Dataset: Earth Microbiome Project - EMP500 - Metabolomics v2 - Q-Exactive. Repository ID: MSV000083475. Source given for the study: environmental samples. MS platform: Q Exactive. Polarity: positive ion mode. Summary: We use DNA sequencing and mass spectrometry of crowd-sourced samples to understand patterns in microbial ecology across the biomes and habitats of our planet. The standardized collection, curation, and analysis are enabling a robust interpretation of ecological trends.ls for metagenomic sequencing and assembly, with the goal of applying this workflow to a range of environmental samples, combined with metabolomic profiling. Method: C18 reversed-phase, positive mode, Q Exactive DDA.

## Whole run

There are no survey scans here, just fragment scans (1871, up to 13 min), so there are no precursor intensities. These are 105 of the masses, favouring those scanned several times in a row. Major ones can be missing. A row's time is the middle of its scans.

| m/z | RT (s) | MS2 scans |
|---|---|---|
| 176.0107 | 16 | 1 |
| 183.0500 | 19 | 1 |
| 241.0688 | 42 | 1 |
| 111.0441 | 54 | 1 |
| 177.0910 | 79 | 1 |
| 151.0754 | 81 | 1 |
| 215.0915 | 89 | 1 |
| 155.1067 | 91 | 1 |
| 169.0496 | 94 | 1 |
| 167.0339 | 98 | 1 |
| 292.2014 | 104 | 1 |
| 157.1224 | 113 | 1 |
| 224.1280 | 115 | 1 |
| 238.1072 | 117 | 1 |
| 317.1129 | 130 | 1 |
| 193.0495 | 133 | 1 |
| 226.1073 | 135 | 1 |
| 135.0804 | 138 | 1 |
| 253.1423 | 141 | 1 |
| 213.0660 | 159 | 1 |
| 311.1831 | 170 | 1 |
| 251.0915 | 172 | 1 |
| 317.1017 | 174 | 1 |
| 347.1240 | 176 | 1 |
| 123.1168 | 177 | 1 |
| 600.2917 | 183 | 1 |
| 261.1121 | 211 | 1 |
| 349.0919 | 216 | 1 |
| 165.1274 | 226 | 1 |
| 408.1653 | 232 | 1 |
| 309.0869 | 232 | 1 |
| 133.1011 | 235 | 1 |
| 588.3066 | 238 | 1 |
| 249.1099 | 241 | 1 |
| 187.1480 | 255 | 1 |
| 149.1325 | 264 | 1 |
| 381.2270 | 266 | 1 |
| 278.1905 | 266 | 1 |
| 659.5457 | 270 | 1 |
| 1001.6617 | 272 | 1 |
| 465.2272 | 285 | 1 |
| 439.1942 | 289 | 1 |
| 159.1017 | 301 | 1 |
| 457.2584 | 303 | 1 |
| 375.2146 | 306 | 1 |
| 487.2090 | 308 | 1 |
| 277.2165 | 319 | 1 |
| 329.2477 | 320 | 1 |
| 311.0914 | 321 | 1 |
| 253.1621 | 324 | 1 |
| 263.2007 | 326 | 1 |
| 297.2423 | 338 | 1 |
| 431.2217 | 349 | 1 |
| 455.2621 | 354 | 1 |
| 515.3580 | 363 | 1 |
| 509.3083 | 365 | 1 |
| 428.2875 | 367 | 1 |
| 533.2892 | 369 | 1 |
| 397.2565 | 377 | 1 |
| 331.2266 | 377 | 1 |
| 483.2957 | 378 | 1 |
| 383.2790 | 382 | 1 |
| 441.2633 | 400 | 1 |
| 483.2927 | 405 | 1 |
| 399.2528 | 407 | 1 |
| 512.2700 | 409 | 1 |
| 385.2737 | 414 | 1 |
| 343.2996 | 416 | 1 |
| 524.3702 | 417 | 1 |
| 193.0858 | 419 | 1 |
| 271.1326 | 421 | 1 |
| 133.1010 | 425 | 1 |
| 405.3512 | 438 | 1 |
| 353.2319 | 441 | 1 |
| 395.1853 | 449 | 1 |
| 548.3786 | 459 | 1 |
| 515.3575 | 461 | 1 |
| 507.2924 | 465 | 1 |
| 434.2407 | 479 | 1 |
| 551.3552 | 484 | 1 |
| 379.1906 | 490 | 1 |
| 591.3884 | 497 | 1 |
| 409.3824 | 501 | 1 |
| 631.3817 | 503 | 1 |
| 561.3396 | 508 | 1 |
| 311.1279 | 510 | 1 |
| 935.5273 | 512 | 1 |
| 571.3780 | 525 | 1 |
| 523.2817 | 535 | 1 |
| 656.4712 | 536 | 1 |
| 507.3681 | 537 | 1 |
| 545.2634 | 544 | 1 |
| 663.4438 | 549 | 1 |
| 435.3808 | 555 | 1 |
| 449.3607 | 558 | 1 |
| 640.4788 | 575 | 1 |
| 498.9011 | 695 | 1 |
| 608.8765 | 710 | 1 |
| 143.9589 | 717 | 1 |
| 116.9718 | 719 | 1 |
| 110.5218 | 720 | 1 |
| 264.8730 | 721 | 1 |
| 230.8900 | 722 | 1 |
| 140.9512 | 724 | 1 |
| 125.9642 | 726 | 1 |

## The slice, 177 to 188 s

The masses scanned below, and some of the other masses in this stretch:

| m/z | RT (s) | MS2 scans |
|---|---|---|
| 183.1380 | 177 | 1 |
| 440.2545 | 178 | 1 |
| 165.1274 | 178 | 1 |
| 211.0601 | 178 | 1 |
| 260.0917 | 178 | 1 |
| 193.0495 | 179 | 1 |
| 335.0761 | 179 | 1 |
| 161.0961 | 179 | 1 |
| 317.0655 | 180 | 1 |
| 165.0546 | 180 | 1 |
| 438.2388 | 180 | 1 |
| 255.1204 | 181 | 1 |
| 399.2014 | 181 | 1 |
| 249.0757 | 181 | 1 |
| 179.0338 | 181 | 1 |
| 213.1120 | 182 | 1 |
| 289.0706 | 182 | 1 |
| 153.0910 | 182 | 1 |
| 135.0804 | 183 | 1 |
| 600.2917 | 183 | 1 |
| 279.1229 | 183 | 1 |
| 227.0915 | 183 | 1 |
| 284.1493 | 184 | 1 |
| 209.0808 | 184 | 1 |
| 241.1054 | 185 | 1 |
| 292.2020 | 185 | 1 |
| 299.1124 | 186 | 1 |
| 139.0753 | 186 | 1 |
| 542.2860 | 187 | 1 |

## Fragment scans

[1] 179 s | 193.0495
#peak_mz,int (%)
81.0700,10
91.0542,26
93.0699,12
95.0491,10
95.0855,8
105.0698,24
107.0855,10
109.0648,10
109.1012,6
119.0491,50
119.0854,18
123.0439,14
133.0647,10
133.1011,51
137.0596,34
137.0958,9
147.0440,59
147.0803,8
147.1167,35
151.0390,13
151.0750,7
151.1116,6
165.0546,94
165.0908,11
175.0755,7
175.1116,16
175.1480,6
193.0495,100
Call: Ion formula C10H9O4+; adduct and structure open. Estimated probability 1.00.
Peaks:
193.0495 C10H9O4+ precursor
165.0546 C9H9O3+ loss of CO
151.0390 C8H7O3+ loss of C2H2O
147.0440 C9H7O2+ loss of CH2O2
137.0596 C8H9O2+ loss of C2O2
123.0439 C7H7O2+ loss of C3H2O2
119.0491 C8H7O+ loss of C2H2O3
109.0648 C7H9O+ loss of C3O3
105.0698 C8H9+ loss of C2O4
95.0491 C6H7O+ loss of C4H2O3
93.0699 C7H9+ loss of C3O4
91.0542 C7H7+

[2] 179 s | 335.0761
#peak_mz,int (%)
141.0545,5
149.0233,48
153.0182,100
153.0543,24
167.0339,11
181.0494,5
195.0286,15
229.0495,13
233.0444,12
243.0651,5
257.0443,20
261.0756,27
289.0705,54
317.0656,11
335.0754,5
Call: Tentatively Hovenitin II, COc1cc(C2Oc3cc(O)cc(O)c3C(=O)C2O)cc(O)c1O or a related isomer (C16H14O8, [M+H]+). Estimated probability 0.51.
Structure candidates for C16H14O8 [M+H]+, most likely first:
Hovenitin II, COc1cc(C2Oc3cc(O)cc(O)c3C(=O)C2O)cc(O)c1O (0.07)
COc1c(O)cc(C2Oc3cc(O)cc(O)c3C(=O)C2O)cc1O (0.06)
COc1c(O)cc(CC2(O)Oc3cc(O)cc(O)c3C2=O)cc1O (0.04)
none of these (0.83)
Peaks:
335.0754 C16H15O8+ precursor
317.0656 C16H13O7+ loss of H2O
289.0705 C15H13O6+ loss of CH2O2
261.0756 C14H13O5+ loss of C2H2O3
257.0443 C14H9O5+ loss of C2H6O3
243.0651 C14H11O4+ loss of C2H4O4
233.0444 C12H9O5+
229.0495 C13H9O4+
195.0286 C9H7O5+
181.0494 C9H9O4+
167.0339 C8H7O4+
153.0543 C8H9O3+
153.0182 C7H5O4+
149.0233 C8H5O3+
141.0545 C7H9O3+

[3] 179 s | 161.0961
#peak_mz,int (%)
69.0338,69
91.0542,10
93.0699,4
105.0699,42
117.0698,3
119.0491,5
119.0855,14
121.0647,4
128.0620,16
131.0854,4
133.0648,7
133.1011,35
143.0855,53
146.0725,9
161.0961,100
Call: Ion formula C11H13O+; adduct and structure open. Estimated probability 1.00.
Peaks:
161.0961 C11H13O+ precursor
146.0725 C10H10O+•
143.0855 C11H11+ loss of H2O
133.1011 C10H13+ loss of CO
133.0648 C9H9O+ loss of C2H4
131.0854 C10H11+ loss of CH2O
128.0620 C10H8+•
121.0647 C8H9O+ loss of C3H4
119.0855 C9H11+ loss of C2H2O
119.0491 C8H7O+ loss of C3H6
117.0698 C9H9+ loss of C2H4O
105.0699 C8H9+ loss of C3H4O
93.0699 C7H9+ loss of C4H4O
91.0542 C7H7+ loss of C4H6O
69.0338 C4H5O+ loss of C7H8

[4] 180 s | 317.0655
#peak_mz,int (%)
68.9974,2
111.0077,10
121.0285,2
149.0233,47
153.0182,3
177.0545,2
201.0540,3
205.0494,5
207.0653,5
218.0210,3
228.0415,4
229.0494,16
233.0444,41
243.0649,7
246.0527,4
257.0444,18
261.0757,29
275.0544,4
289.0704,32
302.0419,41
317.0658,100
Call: Comes out with scan 2, and together they fit one molecule, C16H14O8, as [M+H]+ there and [M+H-H2O]+ here. The ion is then C16H13O7+.
Peaks:
317.0658 C16H13O7+ precursor
302.0419 C15H10O7+•
289.0704 C15H13O6+ loss of CO
275.0544 C14H11O6+ loss of C2H2O
261.0757 C14H13O5+ loss of C2O2
257.0444 C14H9O5+ loss of C2H4O2
243.0649 C14H11O4+ loss of C2H2O3
233.0444 C12H9O5+ loss of C4H4O2
229.0494 C13H9O4+ loss of C3H4O3
205.0494 C11H9O4+
201.0540 C12H9O3+
177.0545 C10H9O3+
153.0182 C7H5O4+
149.0233 C8H5O3+
121.0285 C7H5O2+
111.0077 C5H3O3+
68.9974 C3HO2+

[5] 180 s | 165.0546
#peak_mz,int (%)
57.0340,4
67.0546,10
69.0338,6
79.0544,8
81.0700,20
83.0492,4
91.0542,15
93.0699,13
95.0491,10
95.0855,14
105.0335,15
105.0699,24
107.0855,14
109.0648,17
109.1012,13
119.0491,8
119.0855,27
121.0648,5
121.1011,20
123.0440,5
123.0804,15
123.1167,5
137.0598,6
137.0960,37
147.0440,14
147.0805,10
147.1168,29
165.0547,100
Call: Tentative composition C9H9O3+.

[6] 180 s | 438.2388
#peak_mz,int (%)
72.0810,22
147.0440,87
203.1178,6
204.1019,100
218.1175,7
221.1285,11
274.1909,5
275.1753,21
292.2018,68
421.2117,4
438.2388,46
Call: Level 3: C25H31N3O4 | [M+H]+ | Dicoumaroyl Spermidine or isomer | c1cc(C=CC(=O)NCCCCNCCCNC(=O)C=Cc2ccc(O)cc2)ccc1O.
Peaks:
438.2388 C25H32N3O4+ precursor
421.2117 C25H29N2O4+ loss of NH3
292.2018 C16H26N3O2+
275.1753 C16H23N2O2+
274.1909 C16H24N3O+
221.1285 C12H17N2O2+
204.1019 C12H14NO2+
203.1178 C12H15N2O+
147.0440 C9H7O2+
72.0810 C4H10N+

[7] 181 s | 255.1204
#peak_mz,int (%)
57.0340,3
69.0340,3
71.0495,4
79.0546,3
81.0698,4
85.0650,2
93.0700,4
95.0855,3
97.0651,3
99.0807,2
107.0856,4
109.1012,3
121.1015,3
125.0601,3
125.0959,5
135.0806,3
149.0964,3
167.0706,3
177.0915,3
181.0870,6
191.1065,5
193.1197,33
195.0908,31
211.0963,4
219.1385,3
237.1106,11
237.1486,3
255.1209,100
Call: Tentative composition C11H20NaO5+. Estimated probability 0.50.
Peaks:
255.1209 C11H20NaO5+ precursor
237.1106 C11H18NaO4+ loss of H2O
193.1197 C10H18NaO2+ loss of CH2O3
177.0915 C11H13O2+
167.0706 C9H11O3+
149.0964 C10H13O+
135.0806 C9H11O+
125.0959 C8H13O+
125.0601 C7H9O2+
109.1012 C8H13+
107.0856 C8H11+
99.0807 C6H11O+
97.0651 C6H9O+
95.0855 C7H11+
93.0700 C7H9+
85.0650 C5H9O+
81.0698 C6H9+
79.0546 C6H7+
71.0495 C4H7O+
69.0340 C4H5O+
57.0340 C3H5O+

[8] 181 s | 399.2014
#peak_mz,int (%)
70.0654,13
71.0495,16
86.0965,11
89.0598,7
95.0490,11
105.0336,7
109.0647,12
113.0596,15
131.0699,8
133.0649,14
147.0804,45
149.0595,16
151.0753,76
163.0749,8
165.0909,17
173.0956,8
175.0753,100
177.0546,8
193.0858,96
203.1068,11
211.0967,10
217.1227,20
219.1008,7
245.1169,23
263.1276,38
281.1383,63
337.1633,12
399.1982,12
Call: Small ions: 151.0753 C9H11O2+, 131.0699 C6H11O3+, 113.0596 C6H9O2+, 109.0647 C7H9O+, 95.0490 C6H7O+, 89.0598 C4H9O2+, 86.0965 C5H12N+, 71.0495 C4H7O+, 70.0654 C4H8N+.

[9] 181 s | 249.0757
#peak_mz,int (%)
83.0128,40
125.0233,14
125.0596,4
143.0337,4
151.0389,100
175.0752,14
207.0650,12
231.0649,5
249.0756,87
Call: Likely formula C13H12O5 ([M+H]+, ion C13H13O5+). Estimated probability 0.97.
Structure candidates for C13H12O5 [M+H]+, most likely first:
Penicipyran B, Cc1cc(O)cc(O)c1-c1cc(O)c(C)c(=O)o1 (0.44)
4,7-dihydroxy-5-methyl-3-propanoylchromen-2-one, CCC(=O)c1c(O)c2c(C)cc(O)cc2oc1=O (0.05)
4,7-dihydroxy-8-methyl-3-propanoylchromen-2-one, CCC(=O)c1c(O)c2ccc(O)c(C)c2oc1=O (0.05)
Cc1ccc(O)c(O)c1-c1cc(O)c(C)c(=O)o1 (in silico) (0.05)
none of these (0.41)
Peaks:
249.0756 C13H13O5+ precursor
231.0649 C13H11O4+ loss of H2O
207.0650 C11H11O4+ loss of C2H2O
175.0752 C11H11O2+ loss of C2H2O3
151.0389 C8H7O3+ loss of C5H6O2
143.0337 C6H7O4+
125.0596 C7H9O2+
125.0233 C6H5O3+
83.0128 C4H3O2+

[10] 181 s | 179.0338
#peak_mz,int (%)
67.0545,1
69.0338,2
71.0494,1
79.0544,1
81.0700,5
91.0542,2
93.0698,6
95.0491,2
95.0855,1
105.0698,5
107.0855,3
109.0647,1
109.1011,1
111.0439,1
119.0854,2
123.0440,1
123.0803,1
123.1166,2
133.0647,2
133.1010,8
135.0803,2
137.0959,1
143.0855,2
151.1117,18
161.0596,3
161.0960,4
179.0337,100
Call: Tentative composition C9H7O4+. May be an in-source fragment.

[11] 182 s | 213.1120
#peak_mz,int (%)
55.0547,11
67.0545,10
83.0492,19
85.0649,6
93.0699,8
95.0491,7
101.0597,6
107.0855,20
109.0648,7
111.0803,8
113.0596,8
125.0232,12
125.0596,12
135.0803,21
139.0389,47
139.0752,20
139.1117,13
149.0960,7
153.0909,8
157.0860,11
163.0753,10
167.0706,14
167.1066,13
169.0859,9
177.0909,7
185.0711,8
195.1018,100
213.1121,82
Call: Likely formula C11H16O4 ([M+H]+, ion C11H17O4+). Estimated probability 0.96.
Peaks:
213.1121 C11H17O4+ precursor
195.1018 C11H15O3+ loss of H2O
177.0909 C11H13O2+ loss of 2 H2O
169.0859 C9H13O3+ loss of C2H4O
167.1066 C10H15O2+ loss of CH2O2
167.0706 C9H11O3+ loss of C2H6O
163.0753 C10H11O2+
157.0860 C8H13O3+ loss of C3H4O
153.0909 C9H13O2+ loss of C2H4O2
149.0960 C10H13O+ loss of CH2O2 + H2O
139.1117 C9H15O+ loss of C2H2O3
139.0752 C8H11O2+ loss of C3H6O2
139.0389 C7H7O3+ loss of C4H10O
135.0803 C9H11O+ loss of C2H6O3
125.0596 C7H9O2+ loss of C4H8O2
125.0232 C6H5O3+ loss of C5H12O
113.0596 C6H9O2+
111.0803 C7H11O+
109.0648 C7H9O+
107.0855 C8H11+
101.0597 C5H9O2+
95.0491 C6H7O+
93.0699 C7H9+
85.0649 C5H9O+
83.0492 C5H7O+
67.0545 C5H7+
55.0547 C4H7+

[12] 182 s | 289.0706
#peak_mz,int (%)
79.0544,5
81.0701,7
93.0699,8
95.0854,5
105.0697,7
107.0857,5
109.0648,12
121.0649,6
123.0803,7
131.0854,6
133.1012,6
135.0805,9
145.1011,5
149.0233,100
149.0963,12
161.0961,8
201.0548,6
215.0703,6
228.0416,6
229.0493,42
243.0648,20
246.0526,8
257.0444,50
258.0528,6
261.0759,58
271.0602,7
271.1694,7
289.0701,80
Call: Ion formula C15H13O6+; adduct and structure open. Estimated probability 0.99.
Peaks:
289.0701 C15H13O6+ precursor
271.0602 C15H11O5+ loss of H2O
261.0759 C14H13O5+ loss of CO
257.0444 C14H9O5+ loss of CH4O
243.0648 C14H11O4+ loss of CH2O2
229.0493 C13H9O4+ loss of C2H4O2
215.0703 C13H11O3+ loss of C2H2O3
201.0548 C12H9O3+ loss of C3H4O3
149.0233 C8H5O3+
121.0649 C8H9O+
109.0648 C7H9O+
105.0697 C8H9+
93.0699 C7H9+
79.0544 C6H7+

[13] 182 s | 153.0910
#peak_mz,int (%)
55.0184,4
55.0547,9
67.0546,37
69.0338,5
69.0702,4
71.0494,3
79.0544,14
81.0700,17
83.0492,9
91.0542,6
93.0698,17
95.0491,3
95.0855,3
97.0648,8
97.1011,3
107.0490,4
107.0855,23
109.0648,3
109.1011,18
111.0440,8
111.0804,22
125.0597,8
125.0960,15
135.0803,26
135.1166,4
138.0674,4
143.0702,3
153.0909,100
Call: Ion formula C9H13O2+; adduct and structure open. Estimated probability 1.00.
Peaks:
153.0909 C9H13O2+ precursor
138.0674 C8H10O2+•
135.0803 C9H11O+ loss of H2O
125.0960 C8H13O+ loss of CO
125.0597 C7H9O2+ loss of C2H4
111.0804 C7H11O+ loss of C2H2O
111.0440 C6H7O2+ loss of C3H6
109.1011 C8H13+ loss of CO2
109.0648 C7H9O+ loss of C2H4O
107.0855 C8H11+ loss of CH2O2
107.0490 C7H7O+ loss of C2H6O
97.1011 C7H13+ loss of C2O2
97.0648 C6H9O+ loss of C3H4O
95.0855 C7H11+ loss of C2H2O2
95.0491 C6H7O+ loss of C3H6O
93.0698 C7H9+ loss of C2H4O2
91.0542 C7H7+ loss of C2H6O2
83.0492 C5H7O+ loss of C4H6O
81.0700 C6H9+ loss of C3H4O2
79.0544 C6H7+ loss of C3H6O2
71.0494 C4H7O+ loss of C5H6O
69.0702 C5H9+ loss of C4H4O2
69.0338 C4H5O+ loss of C5H8O
67.0546 C5H7+ loss of C4H6O2
55.0547 C4H7+ loss of C5H6O2
55.0184 C3H3O+ loss of C6H10O

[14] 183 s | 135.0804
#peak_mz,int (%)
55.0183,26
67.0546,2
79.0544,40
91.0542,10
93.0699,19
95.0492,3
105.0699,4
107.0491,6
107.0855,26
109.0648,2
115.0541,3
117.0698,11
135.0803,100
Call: Ion formula C9H11O+; adduct and structure open. May be an in-source fragment. Estimated probability 0.99.
Peaks:
135.0803 C9H11O+ precursor
117.0698 C9H9+ loss of H2O
109.0648 C7H9O+ loss of C2H2
107.0855 C8H11+ loss of CO
107.0491 C7H7O+ loss of C2H4
105.0699 C8H9+ loss of CH2O
95.0492 C6H7O+ loss of C3H4
93.0699 C7H9+ loss of C2H2O
91.0542 C7H7+ loss of C2H4O
79.0544 C6H7+ loss of C3H4O
67.0546 C5H7+ loss of C4H4O
55.0183 C3H3O+ loss of C6H8

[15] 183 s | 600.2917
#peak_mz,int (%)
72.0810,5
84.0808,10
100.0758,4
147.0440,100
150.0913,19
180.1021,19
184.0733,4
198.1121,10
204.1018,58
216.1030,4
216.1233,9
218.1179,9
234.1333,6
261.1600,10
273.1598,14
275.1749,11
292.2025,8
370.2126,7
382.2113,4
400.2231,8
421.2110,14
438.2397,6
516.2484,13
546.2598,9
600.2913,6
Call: Likely formula C31H41N3O9 ([M+H]+, ion C31H42N3O9+). Estimated probability 0.91.
Peaks:
600.2913 C31H42N3O9+ precursor
546.2598 C31H36N3O6+ loss of 3 H2O
516.2484 C30H34N3O5+
438.2397 C25H32N3O4+
421.2110 C25H29N2O4+
400.2231 C22H30N3O4+
382.2113 C22H28N3O3+
370.2126 C21H28N3O3+
292.2025 C16H26N3O2+
275.1749 C16H23N2O2+
273.1598 C16H21N2O2+
261.1600 C15H21N2O2+
234.1333 C10H20NO5+
218.1179 C13H16NO2+
216.1233 C10H18NO4+
204.1018 C12H14NO2+
198.1121 C10H16NO3+
180.1021 C10H14NO2+
150.0913 C9H12NO+
147.0440 C9H7O2+
100.0758 C5H10NO+
84.0808 C5H10N+
72.0810 C4H10N+

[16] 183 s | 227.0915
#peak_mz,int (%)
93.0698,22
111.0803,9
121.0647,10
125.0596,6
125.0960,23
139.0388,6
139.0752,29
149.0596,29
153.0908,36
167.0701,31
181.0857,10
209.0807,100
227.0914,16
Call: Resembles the [M+H]+ spectrum of 3-(4-methoxy-6-oxopyran-2-yl)butanoic acid (COc1cc(C(C)CC(=O)O)oc(=O)c1, m/z 213.0757); the precursor differs by +CH2. Ion C11H15O5+, neutral C11H14O5. Probably one more CH2 (methylated form or homolog); the site is not known. Treat the relationship as a lead only.
Peaks:
227.0914 C11H15O5+ precursor
209.0807 C11H13O4+ loss of H2O
181.0857 C10H13O3+ loss of CH2O2
167.0701 C9H11O3+ loss of C2H4O2
153.0908 C9H13O2+ loss of C2H2O3
149.0596 C9H9O2+ loss of C2H6O3
139.0752 C8H11O2+ loss of C3H4O3
139.0388 C7H7O3+ loss of C4H8O2
125.0960 C8H13O+
125.0596 C7H9O2+
121.0647 C8H9O+
111.0803 C7H11O+
93.0698 C7H9+

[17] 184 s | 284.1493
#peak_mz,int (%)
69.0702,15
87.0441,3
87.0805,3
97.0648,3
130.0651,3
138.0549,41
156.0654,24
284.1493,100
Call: Tentative composition C14H22NO5+. Estimated probability 0.58.
Peaks:
284.1493 C14H22NO5+ precursor
156.0654 C7H10NO3+
138.0549 C7H8NO2+
130.0651 C9H8N+
97.0648 C6H9O+
87.0805 C5H11O+
87.0441 C4H7O2+
69.0702 C5H9+

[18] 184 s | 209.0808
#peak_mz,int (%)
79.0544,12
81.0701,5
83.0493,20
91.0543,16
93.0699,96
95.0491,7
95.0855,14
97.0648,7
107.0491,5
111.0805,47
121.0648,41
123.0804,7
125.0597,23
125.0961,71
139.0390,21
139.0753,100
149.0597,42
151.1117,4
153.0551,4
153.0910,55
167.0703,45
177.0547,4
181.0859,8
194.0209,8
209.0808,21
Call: Comes out with scan 16, and together they fit one molecule, C11H14O5, as [M+H]+ there and [M+H-H2O]+ here. That would make the ion C11H13O4+.
Peaks:
209.0808 C11H13O4+ precursor
181.0859 C10H13O3+ loss of CO
177.0547 C10H9O3+ loss of CH4O
167.0703 C9H11O3+ loss of C2H2O
153.0910 C9H13O2+ loss of C2O2
153.0551 C8H9O3+ loss of C3H4O
149.0597 C9H9O2+ loss of C2H4O2
139.0753 C8H11O2+ loss of C3H2O2
139.0390 C7H7O3+ loss of C4H6O
125.0961 C8H13O+ loss of C3O3
125.0597 C7H9O2+ loss of C4H4O2
123.0804 C8H11O+ loss of C3H2O3
121.0648 C8H9O+ loss of C3H4O3
111.0805 C7H11O+ loss of C4H2O3
107.0491 C7H7O+
97.0648 C6H9O+
95.0855 C7H11+
95.0491 C6H7O+
93.0699 C7H9+
91.0543 C7H7+
83.0493 C5H7O+
81.0701 C6H9+
79.0544 C6H7+

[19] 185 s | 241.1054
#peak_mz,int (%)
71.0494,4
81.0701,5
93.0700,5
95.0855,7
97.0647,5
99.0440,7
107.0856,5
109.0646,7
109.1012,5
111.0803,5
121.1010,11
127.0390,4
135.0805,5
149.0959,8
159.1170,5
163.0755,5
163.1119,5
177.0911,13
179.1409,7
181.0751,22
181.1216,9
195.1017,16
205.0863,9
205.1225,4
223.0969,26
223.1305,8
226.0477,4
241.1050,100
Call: Small ions: 163.1119 C11H15O+, 149.0959 C10H13O+, 135.0805 C9H11O+, 127.0390 C6H7O3+, 111.0803 C7H11O+, 109.1012 C8H13+, 109.0646 C7H9O+, 107.0856 C8H11+, 99.0440 C5H7O2+, 97.0647 C6H9O+, 95.0855 C7H11+, 93.0700 C7H9+, 81.0701 C6H9+, 71.0494 C4H7O+.

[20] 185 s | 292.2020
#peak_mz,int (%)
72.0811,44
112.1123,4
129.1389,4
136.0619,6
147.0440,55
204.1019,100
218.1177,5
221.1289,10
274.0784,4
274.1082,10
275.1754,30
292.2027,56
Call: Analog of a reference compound (NCCCCNCCCNC(=O)C=Cc1ccccc1); mass difference +15.9949, +O. Ion C16H26N3O2+, neutral C16H25N3O2. Probably an extra oxygen (hydroxylated or oxidized form); the site is not known. The formula is firmer than the structure.
Peaks:
292.2027 C16H26N3O2+ precursor
275.1754 C16H23N2O2+ loss of NH3
221.1289 C12H17N2O2+ loss of C4H9N
204.1019 C12H14NO2+ loss of C4H12N2
147.0440 C9H7O2+
112.1123 C7H14N+
72.0811 C4H10N+

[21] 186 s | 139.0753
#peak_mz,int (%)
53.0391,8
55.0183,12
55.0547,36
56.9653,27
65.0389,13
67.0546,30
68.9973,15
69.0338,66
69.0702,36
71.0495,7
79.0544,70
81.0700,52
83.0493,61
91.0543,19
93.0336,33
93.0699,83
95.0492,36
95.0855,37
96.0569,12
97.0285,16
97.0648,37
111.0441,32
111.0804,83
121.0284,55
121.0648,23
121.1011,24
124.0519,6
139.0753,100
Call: Ion formula C8H11O2+; adduct and structure open. Estimated probability 1.00.
Peaks:
139.0753 C8H11O2+ precursor
121.0648 C8H9O+ loss of H2O
111.0804 C7H11O+ loss of CO
111.0441 C6H7O2+ loss of C2H4
97.0648 C6H9O+ loss of C2H2O
97.0285 C5H5O2+ loss of C3H6
95.0855 C7H11+ loss of CO2
95.0492 C6H7O+ loss of C2H4O
93.0699 C7H9+ loss of CH2O2
93.0336 C6H5O+ loss of C2H6O
91.0543 C7H7+ loss of CH4O2
83.0493 C5H7O+ loss of C3H4O
81.0700 C6H9+ loss of C2H2O2
79.0544 C6H7+ loss of C2H4O2
71.0495 C4H7O+ loss of C4H4O
69.0702 C5H9+ loss of C3H2O2
69.0338 C4H5O+ loss of C4H6O
68.9973 C3HO2+ loss of C5H10
67.0546 C5H7+ loss of C3H4O2
65.0389 C5H5+ loss of C3H6O2
55.0547 C4H7+ loss of C4H4O2
55.0183 C3H3O+ loss of C5H8O
53.0391 C4H5+ loss of C4H6O2

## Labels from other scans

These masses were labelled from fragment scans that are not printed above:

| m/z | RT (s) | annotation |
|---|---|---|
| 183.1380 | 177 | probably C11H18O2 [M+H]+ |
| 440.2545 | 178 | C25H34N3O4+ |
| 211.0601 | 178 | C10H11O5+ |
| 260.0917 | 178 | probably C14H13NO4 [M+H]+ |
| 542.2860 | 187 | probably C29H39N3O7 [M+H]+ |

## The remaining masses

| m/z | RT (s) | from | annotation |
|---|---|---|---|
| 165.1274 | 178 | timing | probably [M+H-H2O]+ of the molecule that gives 183.1380 (C11H18O2) |
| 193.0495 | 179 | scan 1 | C10H9O4+ |
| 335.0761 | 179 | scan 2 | tentatively Hovenitin II or an isomer, C16H14O8 [M+H]+ |
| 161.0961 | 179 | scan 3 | C11H13O+ |
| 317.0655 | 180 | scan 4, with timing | probably [M+H-H2O]+ of the molecule that gives 335.0761 (tentatively Hovenitin II or an isomer) |
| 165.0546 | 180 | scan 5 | tentatively C9H9O3+ |
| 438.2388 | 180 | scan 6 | tentatively Dicoumaroyl Spermidine or an isomer, C25H31N3O4 [M+H]+ |
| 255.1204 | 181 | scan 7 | tentatively C11H20NaO5+ |
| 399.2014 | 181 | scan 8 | unassigned |
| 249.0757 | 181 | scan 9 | probably C13H12O5 [M+H]+ |
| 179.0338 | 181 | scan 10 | tentatively C9H7O4+ |
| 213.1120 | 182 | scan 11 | probably C11H16O4 [M+H]+ |
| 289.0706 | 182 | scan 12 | C15H13O6+ |
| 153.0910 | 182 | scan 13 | C9H13O2+ |
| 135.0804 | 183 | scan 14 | C9H11O+ |
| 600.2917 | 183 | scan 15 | probably C31H41N3O9 [M+H]+ |
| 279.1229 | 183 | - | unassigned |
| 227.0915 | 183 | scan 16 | probably C11H14O5 [M+H]+ |
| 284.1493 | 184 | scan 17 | tentatively C14H22NO5+ |
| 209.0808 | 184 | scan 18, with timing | probably [M+H-H2O]+ of the molecule that gives 227.0915 (C11H14O5) |
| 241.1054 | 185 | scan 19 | unassigned |
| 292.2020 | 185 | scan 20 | C16H26N3O2+ |
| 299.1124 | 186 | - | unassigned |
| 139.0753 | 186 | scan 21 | C8H11O2+ |

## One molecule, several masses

- At 177 s, 2 masses probably come from one molecule, C11H18O2: 183.1380 [M+H]+ and 165.1274 [M+H-H2O]+.
- At 179 s, 2 masses probably come from one molecule, tentatively Hovenitin II or an isomer (C16H14O8): 335.0761 [M+H]+ and 317.0655 [M+H-H2O]+.
- At 183 s, 2 masses probably come from one molecule, C11H14O5: 227.0915 [M+H]+ and 209.0808 [M+H-H2O]+.